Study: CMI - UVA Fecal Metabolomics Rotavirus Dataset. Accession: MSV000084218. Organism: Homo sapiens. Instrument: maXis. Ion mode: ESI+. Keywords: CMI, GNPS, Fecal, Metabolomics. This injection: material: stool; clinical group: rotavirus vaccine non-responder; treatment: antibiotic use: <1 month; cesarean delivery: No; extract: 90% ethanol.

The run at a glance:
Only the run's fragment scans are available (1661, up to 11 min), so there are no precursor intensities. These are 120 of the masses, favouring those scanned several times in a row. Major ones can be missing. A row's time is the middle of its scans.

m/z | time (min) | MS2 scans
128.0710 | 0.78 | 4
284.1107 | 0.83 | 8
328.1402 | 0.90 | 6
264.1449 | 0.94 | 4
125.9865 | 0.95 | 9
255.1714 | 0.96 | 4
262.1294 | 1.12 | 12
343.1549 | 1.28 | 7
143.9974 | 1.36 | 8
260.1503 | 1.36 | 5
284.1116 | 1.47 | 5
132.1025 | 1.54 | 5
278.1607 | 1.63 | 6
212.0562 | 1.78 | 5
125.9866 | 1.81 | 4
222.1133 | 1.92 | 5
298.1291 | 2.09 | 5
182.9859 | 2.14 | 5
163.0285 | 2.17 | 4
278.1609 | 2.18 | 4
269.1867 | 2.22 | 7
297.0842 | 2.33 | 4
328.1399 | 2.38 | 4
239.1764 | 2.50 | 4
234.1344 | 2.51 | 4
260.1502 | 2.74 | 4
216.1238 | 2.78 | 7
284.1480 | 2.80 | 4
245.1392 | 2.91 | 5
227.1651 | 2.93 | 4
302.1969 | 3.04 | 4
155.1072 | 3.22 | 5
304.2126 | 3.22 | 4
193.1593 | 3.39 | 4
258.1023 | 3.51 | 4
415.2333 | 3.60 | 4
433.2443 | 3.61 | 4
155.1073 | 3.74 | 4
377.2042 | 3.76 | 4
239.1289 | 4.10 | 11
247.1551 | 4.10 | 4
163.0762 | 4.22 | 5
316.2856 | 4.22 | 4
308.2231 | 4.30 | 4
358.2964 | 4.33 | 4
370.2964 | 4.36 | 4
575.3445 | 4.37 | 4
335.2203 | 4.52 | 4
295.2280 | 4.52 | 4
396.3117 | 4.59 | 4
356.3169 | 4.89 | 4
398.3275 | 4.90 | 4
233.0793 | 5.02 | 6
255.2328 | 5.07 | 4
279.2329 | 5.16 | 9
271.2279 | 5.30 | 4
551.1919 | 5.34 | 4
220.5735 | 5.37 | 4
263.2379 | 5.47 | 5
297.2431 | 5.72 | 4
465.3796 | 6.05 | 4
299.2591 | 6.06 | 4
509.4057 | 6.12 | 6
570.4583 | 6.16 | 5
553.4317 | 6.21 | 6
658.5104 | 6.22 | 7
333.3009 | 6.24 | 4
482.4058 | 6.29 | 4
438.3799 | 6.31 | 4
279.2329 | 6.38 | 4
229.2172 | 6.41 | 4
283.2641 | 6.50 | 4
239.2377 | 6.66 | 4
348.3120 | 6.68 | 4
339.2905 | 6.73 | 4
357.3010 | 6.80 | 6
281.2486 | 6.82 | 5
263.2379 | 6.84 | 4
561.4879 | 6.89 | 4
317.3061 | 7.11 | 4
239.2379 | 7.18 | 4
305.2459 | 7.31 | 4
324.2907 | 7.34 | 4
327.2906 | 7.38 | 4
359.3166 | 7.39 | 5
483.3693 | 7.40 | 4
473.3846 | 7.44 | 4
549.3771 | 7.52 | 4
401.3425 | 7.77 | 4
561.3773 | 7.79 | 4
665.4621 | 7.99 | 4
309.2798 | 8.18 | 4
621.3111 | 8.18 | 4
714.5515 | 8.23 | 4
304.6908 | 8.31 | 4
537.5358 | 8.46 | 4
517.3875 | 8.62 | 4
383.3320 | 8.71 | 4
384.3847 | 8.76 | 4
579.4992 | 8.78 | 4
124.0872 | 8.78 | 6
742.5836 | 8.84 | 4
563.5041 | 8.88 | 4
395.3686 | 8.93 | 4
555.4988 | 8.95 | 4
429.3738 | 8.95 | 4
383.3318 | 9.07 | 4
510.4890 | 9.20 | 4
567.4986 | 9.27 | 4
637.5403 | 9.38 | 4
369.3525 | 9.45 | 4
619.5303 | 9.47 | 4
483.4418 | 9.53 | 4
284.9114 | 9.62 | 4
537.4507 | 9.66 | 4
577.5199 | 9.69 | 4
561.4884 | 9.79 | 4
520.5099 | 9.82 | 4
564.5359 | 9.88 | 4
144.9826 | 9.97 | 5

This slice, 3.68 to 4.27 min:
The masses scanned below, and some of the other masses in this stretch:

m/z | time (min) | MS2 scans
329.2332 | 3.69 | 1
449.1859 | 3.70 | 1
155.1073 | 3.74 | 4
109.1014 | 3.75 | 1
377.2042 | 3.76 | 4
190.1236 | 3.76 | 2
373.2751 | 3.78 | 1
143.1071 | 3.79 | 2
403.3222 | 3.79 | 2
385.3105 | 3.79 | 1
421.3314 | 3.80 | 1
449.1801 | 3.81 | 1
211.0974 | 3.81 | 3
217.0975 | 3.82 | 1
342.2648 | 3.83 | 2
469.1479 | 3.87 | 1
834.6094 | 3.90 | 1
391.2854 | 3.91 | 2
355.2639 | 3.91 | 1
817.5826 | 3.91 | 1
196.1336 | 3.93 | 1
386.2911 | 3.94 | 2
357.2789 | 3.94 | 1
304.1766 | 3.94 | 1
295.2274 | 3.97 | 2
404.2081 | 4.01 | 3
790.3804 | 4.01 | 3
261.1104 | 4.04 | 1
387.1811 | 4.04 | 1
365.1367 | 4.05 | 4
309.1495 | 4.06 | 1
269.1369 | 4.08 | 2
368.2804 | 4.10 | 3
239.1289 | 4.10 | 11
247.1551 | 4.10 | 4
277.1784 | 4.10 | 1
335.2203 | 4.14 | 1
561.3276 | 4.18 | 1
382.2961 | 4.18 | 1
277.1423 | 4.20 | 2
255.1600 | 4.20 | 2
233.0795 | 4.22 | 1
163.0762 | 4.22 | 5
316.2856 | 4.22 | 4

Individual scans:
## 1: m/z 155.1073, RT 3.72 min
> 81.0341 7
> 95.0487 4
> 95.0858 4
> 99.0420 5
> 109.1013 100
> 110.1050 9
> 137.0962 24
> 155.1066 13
Ion C9H15O2+, likely [M+H]+ of C9H14O2; structure open. (p = 0.98).
Candidates for C9H14O2 [M+H]+, with the chance of each:
2-nonen-4-olide, CCCCCC1C=CC(=O)O1 43%
2-butan-2-yl-2,3-dihydropyran-6-one, CCC(C)C1CC=CC(=O)O1 5%
2-butyl-3-methyl-2H-furan-5-one, CCCCC1OC(=O)C=C1C 3%
not listed 49%

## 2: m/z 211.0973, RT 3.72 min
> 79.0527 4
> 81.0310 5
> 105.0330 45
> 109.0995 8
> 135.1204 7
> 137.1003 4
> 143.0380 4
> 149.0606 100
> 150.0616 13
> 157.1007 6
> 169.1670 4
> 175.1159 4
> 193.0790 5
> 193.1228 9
Fragments: 149.0606 C9H9O2+, 105.0330 C7H5O+. Ion C11H15O4+, likely [M+H]+ of C11H14O4; structure open. (p = 0.95).
Candidates for C11H14O4 [M+H]+, with the chance of each:
2-(2-Hydroxyethoxy)ethyl benzoate, O=C(OCCOCCO)c1ccccc1 38%
2-(methoxymethoxy)ethyl benzoate, COCOCCOC(=O)c1ccccc1 25%
not listed 37%

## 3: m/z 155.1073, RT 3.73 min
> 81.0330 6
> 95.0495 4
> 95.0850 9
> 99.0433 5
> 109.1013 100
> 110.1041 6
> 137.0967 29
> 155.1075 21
Assigned product ions: 137.0967 C9H13O+, 109.1013 C8H13+. Ion formula C9H15O2+; adduct and structure open. (p = 1.00)

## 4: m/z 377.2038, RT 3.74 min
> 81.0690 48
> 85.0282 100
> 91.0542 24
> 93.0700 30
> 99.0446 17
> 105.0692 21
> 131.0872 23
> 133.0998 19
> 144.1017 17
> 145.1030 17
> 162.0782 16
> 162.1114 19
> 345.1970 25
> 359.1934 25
Precursor loses H2O to 359.1934. Fragments with one fitting formula: 99.0446 C5H7O2+, 93.0700 C7H9+, 91.0542 C7H7+, 85.0282 C4H5O2+. Commonly read as 91.0542 (benzyl or tropylium), though other structures fit.

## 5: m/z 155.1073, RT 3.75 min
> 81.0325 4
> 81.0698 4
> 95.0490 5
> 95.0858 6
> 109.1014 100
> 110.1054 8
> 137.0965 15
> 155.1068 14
Peaks explained: 137.0965 C9H13O+, 109.1014 C8H13+, 95.0858 C7H11+, 95.0490 C6H7O+. Ion formula C9H15O2+; adduct and structure open. (p = 1.00)

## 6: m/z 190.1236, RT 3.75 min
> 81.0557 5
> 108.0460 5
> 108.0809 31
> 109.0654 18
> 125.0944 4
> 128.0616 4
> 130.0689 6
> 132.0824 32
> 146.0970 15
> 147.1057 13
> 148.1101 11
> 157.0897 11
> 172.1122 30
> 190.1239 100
Precursor loses H2O to 172.1122. Fragment formulas: 172.1122 C12H14N+, 108.0809 C7H10N+. Ion C12H16NO+, likely [M+H]+ of C12H15NO; structure open. (p = 0.82).
Candidates for C12H15NO [M+H]+, with the chance of each:
4-(3-methylanilino)pent-3-en-2-one, CC(=O)C=C(C)Nc1cccc(C)c1 21%
4-(4-methylanilino)pent-3-en-2-one, CC(=O)C=C(C)Nc1ccc(C)cc1 5%
not listed 74%

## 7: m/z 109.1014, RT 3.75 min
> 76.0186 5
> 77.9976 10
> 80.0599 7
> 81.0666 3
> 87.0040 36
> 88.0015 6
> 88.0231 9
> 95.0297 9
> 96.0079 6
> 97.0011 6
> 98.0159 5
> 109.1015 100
Tentative composition C8H13+. This scan alone may not settle the call.

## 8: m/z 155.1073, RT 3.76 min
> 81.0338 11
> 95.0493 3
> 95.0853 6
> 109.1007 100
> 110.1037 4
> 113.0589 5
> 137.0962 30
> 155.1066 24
Fragment formulas: 137.0962 C9H13O+, 109.1007 C8H13+, 81.0338 C5H5O+. Ion formula C9H15O2+; adduct and structure open. (p = 1.00)

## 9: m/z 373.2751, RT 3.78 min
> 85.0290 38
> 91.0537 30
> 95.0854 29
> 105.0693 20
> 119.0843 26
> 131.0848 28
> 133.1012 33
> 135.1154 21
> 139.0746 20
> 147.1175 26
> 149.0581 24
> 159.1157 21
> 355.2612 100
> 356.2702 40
Fragment formulas: 147.1175 C11H15+, 133.1012 C10H13+, 131.0848 C10H11+, 95.0854 C7H11+, 91.0537 C7H7+, 85.0290 C4H5O2+. Ion formula C24H37O3+; adduct and structure open. (p = 0.99)

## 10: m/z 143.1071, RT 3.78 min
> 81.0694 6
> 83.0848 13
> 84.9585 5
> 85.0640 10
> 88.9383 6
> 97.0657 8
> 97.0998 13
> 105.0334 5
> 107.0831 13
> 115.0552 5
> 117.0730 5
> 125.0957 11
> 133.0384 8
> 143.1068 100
Precursor loses H2O to 125.0957, C2H6O to 97.0657, C2H4O2 to 83.0848. Fragments with one fitting formula: 81.0694 C6H9+.

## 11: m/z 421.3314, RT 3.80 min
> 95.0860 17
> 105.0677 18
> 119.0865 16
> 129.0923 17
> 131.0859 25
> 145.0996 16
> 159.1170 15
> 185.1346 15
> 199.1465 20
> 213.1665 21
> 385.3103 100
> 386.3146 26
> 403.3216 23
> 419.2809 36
Fragments: 403.3216 C26H43O3+, 385.3103 C26H41O2+, 159.1170 C12H15+, 131.0859 C10H11+, 119.0865 C9H11+, 95.0860 C7H11+. Ion formula C26H45O4+; adduct and structure open. (p = 1.00).
Candidates, with the chance of each:
Obeticholic acid, CCC1C(O)C2C3CCC(C(C)CCC(=O)O)C3(C)CCC2C2(C)CCC(O)CC12 as [M+H]+ 10%
COC(=O)CCC(C)C1CCC2C3C(CCC12C)C1(C)CCC(O)CC1CC3(C)O as [M+H]+ 6%
CCOC(=O)CCC(C)C1CCC2C3CCC4CC(O)CCC4(C)C3CC(O)C12C as [M+H]+ 4%
CC(CCC(O)CCO)C1CCC2C3C(O)CC4CC(O)CCC4(C)C3CC(O)C12C as [M+H-H2O]+ 3%
not listed 77%

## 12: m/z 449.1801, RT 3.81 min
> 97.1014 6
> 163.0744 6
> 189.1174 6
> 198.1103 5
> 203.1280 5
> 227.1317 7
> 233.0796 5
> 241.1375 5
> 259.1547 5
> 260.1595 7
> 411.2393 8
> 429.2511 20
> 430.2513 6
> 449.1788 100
Fragments with one fitting formula: 97.1014 C7H13+.

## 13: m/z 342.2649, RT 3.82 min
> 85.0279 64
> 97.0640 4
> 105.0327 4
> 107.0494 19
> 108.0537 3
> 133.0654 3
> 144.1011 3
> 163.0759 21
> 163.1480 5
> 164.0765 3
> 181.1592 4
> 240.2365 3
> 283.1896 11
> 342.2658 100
Fragment formulas: 283.1896 C16H27O4+, 181.1592 C12H21O+, 163.1480 C12H19+, 163.0759 C10H11O2+, 107.0494 C7H7O+, 85.0279 C4H5O2+. Level 3: CAR 12:1 | C19H35NO4 | [M+H]+. The chain is known only by its carbons and double bonds.

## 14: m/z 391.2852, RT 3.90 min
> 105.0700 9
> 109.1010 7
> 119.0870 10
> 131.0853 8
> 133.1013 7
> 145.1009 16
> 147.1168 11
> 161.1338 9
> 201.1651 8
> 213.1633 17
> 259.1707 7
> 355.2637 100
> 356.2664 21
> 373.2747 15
Assigned ions: 373.2747 C24H37O3+, 355.2637 C24H35O2+, 213.1633 C16H21+, 147.1168 C11H15+, 145.1009 C11H13+, 105.0700 C8H9+. Ion formula C24H39O4+; adduct and structure open. (p = 1.00)

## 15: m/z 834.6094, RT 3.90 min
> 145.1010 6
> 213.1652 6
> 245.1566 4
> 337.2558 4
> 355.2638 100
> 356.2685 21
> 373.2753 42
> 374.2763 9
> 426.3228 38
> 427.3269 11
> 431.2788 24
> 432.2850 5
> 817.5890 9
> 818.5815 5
Ion formula C48H84NO10+; adduct and structure open. (p = 0.97)

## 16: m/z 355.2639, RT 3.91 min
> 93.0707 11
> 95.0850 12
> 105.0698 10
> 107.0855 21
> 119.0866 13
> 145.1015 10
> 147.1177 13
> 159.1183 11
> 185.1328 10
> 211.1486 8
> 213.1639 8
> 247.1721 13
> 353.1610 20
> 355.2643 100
Fragments: 147.1177 C11H15+, 119.0866 C9H11+, 107.0855 C8H11+, 95.0850 C7H11+. Ion C24H35O2+, likely [M+H-2H2O]+ of C24H38O4; structure open. (p = 0.74).
Candidates for C24H38O4 [M+H-2H2O]+, with the chance of each:
Apocholic acid, CC(CCC(=O)O)C1CCC2=C3CCC4CC(O)CCC4(C)C3CC(O)C21C 16%
CC(CCC(=O)O)C1CCC2C3C(O)CC4CCC=CC4(C)C3CC(O)C12C 10%
not listed 74%

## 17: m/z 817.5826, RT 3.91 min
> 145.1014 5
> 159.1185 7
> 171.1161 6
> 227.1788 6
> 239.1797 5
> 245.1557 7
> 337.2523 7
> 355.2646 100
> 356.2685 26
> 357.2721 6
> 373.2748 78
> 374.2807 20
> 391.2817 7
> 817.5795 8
Assigned ions: 373.2748 C24H37O3+, 355.2646 C24H35O2+. Ion formula C48H81O10+; adduct and structure open. (p = 1.00)

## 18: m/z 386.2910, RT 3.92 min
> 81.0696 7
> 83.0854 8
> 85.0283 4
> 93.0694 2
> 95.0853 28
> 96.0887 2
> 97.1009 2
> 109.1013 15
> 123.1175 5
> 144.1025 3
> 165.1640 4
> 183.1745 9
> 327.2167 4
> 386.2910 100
Precursor loses C3H9N to 327.2167. Assigned ions: 183.1745 C12H23O+, 109.1013 C8H13+, 95.0853 C7H11+, 83.0854 C6H11+. Ion C21H40NO5+, likely [M+H]+ of C21H39NO5; structure open. (p = 0.84)

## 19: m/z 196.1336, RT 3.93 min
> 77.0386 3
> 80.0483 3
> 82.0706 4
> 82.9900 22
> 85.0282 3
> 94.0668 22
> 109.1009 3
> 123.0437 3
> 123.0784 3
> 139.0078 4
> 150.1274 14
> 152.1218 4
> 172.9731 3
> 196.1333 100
Precursor loses CH2O2 to 150.1274. Peaks explained: 150.1274 C10H16N+, 123.0437 C7H7O2+, 85.0282 C4H5O2+. Ion formula C11H18NO2+; adduct and structure open.

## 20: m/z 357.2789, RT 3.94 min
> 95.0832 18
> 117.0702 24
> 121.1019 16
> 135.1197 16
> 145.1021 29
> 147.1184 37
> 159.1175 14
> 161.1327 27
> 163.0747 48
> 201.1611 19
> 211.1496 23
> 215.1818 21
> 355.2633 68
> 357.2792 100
Fragments: 163.0747 C10H11O2+, 161.1327 C12H17+, 145.1021 C11H13+, 117.0702 C9H9+. Tentative composition C24H37O2+.

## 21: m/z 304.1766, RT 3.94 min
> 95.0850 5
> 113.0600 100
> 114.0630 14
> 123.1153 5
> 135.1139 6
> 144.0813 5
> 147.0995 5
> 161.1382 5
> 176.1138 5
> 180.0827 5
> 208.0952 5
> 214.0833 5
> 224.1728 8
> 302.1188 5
Tentative composition C14H26NO6+. This scan alone may not settle the call. (p = 0.79)

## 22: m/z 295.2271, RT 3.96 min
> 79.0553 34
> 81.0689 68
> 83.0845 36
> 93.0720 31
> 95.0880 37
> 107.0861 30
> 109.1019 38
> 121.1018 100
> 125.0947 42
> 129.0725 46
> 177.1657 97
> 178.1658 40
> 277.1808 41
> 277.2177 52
Fragment formulas: 277.2177 C18H29O2+, 121.1018 C9H13+, 109.1019 C8H13+. Ion formula C18H31O3+; adduct and structure open. Some main peaks are unassigned, so the spectrum may be mixed.

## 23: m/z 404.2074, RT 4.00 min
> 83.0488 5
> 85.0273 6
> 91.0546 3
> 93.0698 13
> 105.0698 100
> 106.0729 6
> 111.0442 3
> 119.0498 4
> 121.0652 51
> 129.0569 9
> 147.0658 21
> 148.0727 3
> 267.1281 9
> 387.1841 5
Peaks explained: 147.0658 C6H11O4+, 121.0652 C8H9O+, 105.0698 C8H9+. Ion C22H30NO6+, likely [M+NH4]+ of C22H26O6; structure open. (p = 0.94).
Candidates for C22H26O6 [M+NH4]+, with the chance of each:
Cc1ccc(C2OC3COC(c4ccc(C)cc4)OC3C(C(O)CO)O2)cc1 47%
Cc1ccc(C2OCC(C(O)C(O)C3COC(c4ccc(C)cc4)O3)O2)cc1 9%
Cc1ccccc1C1OC2COC(c3ccccc3C)OC2C(C(O)CO)O1 4%
Cc1ccc(C2OCC(C3OC(c4ccc(C)cc4)OC3C(O)CO)O2)cc1 3%
not listed 37%

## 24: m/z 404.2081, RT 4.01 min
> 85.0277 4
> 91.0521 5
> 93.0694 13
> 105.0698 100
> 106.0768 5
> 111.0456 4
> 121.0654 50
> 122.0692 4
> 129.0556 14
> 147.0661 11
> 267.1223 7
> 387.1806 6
Peaks explained: 121.0654 C8H9O+, 105.0698 C8H9+. Ion C22H30NO6+, likely [M+NH4]+ of C22H26O6; structure open. (p = 0.94).
Candidates for C22H26O6 [M+NH4]+, with the chance of each:
Cc1ccc(C2OC3COC(c4ccc(C)cc4)OC3C(C(O)CO)O2)cc1 47%
Cc1ccc(C2OCC(C(O)C(O)C3COC(c4ccc(C)cc4)O3)O2)cc1 9%
Cc1ccccc1C1OC2COC(c3ccccc3C)OC2C(C(O)CO)O1 4%
Cc1ccc(C2OCC(C3OC(c4ccc(C)cc4)OC3C(O)CO)O2)cc1 3%
not listed 37%

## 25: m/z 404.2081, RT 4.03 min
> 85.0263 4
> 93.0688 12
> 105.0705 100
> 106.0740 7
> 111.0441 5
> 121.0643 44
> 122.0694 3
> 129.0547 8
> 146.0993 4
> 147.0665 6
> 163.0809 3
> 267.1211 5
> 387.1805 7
Fragments: 129.0547 C6H9O3+, 121.0643 C8H9O+, 105.0705 C8H9+. Ion C22H30NO6+, likely [M+NH4]+ of C22H26O6; structure open. (p = 0.93).
Candidates for C22H26O6 [M+NH4]+, with the chance of each:
Cc1ccc(C2OC3COC(c4ccc(C)cc4)OC3C(C(O)CO)O2)cc1 47%
Cc1ccc(C2OCC(C(O)C(O)C3COC(c4ccc(C)cc4)O3)O2)cc1 9%
Cc1ccccc1C1OC2COC(c3ccccc3C)OC2C(C(O)CO)O1 4%
Cc1ccc(C2OCC(C3OC(c4ccc(C)cc4)OC3C(O)CO)O2)cc1 3%
not listed 37%

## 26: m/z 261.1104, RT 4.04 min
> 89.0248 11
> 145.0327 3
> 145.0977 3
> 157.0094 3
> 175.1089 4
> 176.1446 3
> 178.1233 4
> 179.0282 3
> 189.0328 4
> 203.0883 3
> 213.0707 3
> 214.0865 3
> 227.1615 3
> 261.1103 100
Precursor loses C3H2O3 to 175.1089. Tentative composition C13H18NaO4+. This scan alone may not settle the call.

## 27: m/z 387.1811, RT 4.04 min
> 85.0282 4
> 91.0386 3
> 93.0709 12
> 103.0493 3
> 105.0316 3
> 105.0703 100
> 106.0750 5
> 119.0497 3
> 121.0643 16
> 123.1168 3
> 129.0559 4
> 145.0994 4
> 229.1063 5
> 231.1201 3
Elutes with scan 23, and the two masses fit one molecule, C22H26O6, as [M+NH4]+ there and [M+H]+ here. So this ion is probably C22H27O6+.
Candidates for C22H26O6 [M+H]+, with the chance of each:
Cc1ccc(C2OC3COC(c4ccc(C)cc4)OC3C(C(O)CO)O2)cc1 28%
Cc1cccc(C2OC3COC(c4cccc(C)c4)OC3C(C(O)CO)O2)c1 7%
Cc1ccc(C2OC3COC(c4ccccc4C)OC3C(C(O)CO)O2)cc1 4%
Cc1ccccc1C1OC2COC(c3ccccc3C)OC2C(C(O)CO)O1 3%
not listed 58%

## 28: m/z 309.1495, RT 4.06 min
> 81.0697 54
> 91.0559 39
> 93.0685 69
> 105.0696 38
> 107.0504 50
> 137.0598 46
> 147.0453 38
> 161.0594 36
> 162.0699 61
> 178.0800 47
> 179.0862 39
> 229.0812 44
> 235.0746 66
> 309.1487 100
Assigned product ions: 137.0598 C8H9O2+, 81.0697 C6H9+. Tentative composition C20H21O3+.

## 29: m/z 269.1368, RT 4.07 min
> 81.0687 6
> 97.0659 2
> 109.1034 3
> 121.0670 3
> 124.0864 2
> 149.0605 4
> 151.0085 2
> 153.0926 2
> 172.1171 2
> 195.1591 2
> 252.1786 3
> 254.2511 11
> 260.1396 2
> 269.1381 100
Fragments with one fitting formula: 124.0864 C6H10N3+.

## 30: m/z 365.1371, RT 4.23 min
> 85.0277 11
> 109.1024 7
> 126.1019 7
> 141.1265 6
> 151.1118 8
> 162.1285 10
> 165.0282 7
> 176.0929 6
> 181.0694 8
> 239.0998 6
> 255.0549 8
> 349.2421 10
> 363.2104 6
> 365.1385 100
Tentative composition C20H22NaO5+. This scan alone may not settle the call.

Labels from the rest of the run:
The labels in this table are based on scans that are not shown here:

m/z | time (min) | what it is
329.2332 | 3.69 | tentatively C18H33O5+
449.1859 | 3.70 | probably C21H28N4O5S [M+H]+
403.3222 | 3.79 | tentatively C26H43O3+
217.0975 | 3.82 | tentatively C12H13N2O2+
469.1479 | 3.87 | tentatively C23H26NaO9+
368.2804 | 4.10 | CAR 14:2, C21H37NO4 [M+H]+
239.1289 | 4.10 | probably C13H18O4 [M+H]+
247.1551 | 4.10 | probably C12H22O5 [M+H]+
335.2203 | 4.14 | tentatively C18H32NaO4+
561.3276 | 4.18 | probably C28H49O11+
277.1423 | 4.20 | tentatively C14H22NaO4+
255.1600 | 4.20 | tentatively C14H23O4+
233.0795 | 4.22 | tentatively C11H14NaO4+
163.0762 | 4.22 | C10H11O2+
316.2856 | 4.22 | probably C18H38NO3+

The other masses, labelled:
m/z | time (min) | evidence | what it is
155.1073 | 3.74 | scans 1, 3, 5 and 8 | probably C9H14O2 [M+H]+
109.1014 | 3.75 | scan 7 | tentatively C8H13+
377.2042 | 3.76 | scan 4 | unassigned
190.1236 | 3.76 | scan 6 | probably C12H15NO [M+H]+
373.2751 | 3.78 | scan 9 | C24H37O3+
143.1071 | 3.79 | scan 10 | unassigned
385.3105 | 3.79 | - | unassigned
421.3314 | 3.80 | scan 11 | C26H45O4+
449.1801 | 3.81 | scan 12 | unassigned
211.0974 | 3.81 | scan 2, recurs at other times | probably C11H14O4 [M+H]+ (perhaps background, or a peak's tail)
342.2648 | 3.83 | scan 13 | CAR 12:1, C19H35NO4 [M+H]+
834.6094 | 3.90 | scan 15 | C48H84NO10+
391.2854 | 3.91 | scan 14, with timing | probably [M+H]+ of the molecule that gives 355.2639 (C24H38O4)
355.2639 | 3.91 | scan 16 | probably C24H38O4 [M+H-2H2O]+
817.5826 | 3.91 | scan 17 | C48H81O10+
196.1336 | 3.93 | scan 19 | probably C11H18NO2+
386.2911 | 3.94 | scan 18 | probably C21H39NO5 [M+H]+
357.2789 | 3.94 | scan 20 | tentatively C24H37O2+
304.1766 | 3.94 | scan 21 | tentatively C14H26NO6+
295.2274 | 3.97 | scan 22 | probably C18H31O3+ (the spectrum may be mixed)
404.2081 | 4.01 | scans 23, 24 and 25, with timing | probably [M+NH4]+ of the molecule that gives 387.1811 (C22H26O6)
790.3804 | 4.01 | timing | probably [2M+NH4]+ of the molecule that gives 387.1811 (C22H26O6)
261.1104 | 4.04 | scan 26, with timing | probably [M+Na]+ of the molecule that gives 239.1289 (C13H18O4)
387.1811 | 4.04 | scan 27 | probably C22H26O6 [M+H]+
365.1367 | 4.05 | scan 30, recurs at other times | tentatively C20H22NaO5+ (perhaps background, or a peak's tail)
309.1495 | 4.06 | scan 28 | tentatively C20H21O3+
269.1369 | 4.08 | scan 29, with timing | probably [M+Na]+ of the molecule that gives 247.1551 (C12H22O5)
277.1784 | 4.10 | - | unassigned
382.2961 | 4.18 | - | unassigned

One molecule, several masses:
- At 3.91 min, 2 masses probably come from one molecule, C24H38O4: 355.2639 [M+H-2H2O]+ and 391.2854 [M+H]+.
- At 4.04 min, 3 masses probably come from one molecule, C22H26O6: 387.1811 [M+H]+, 404.2081 [M+NH4]+ and 790.3804 [2M+NH4]+.
- At 4.10 min, 2 masses probably come from one molecule, C13H18O4: 239.1289 [M+H]+ and 261.1104 [M+Na]+.
- At 4.10 min, 2 masses probably come from one molecule, C12H22O5: 247.1551 [M+H]+ and 269.1369 [M+Na]+.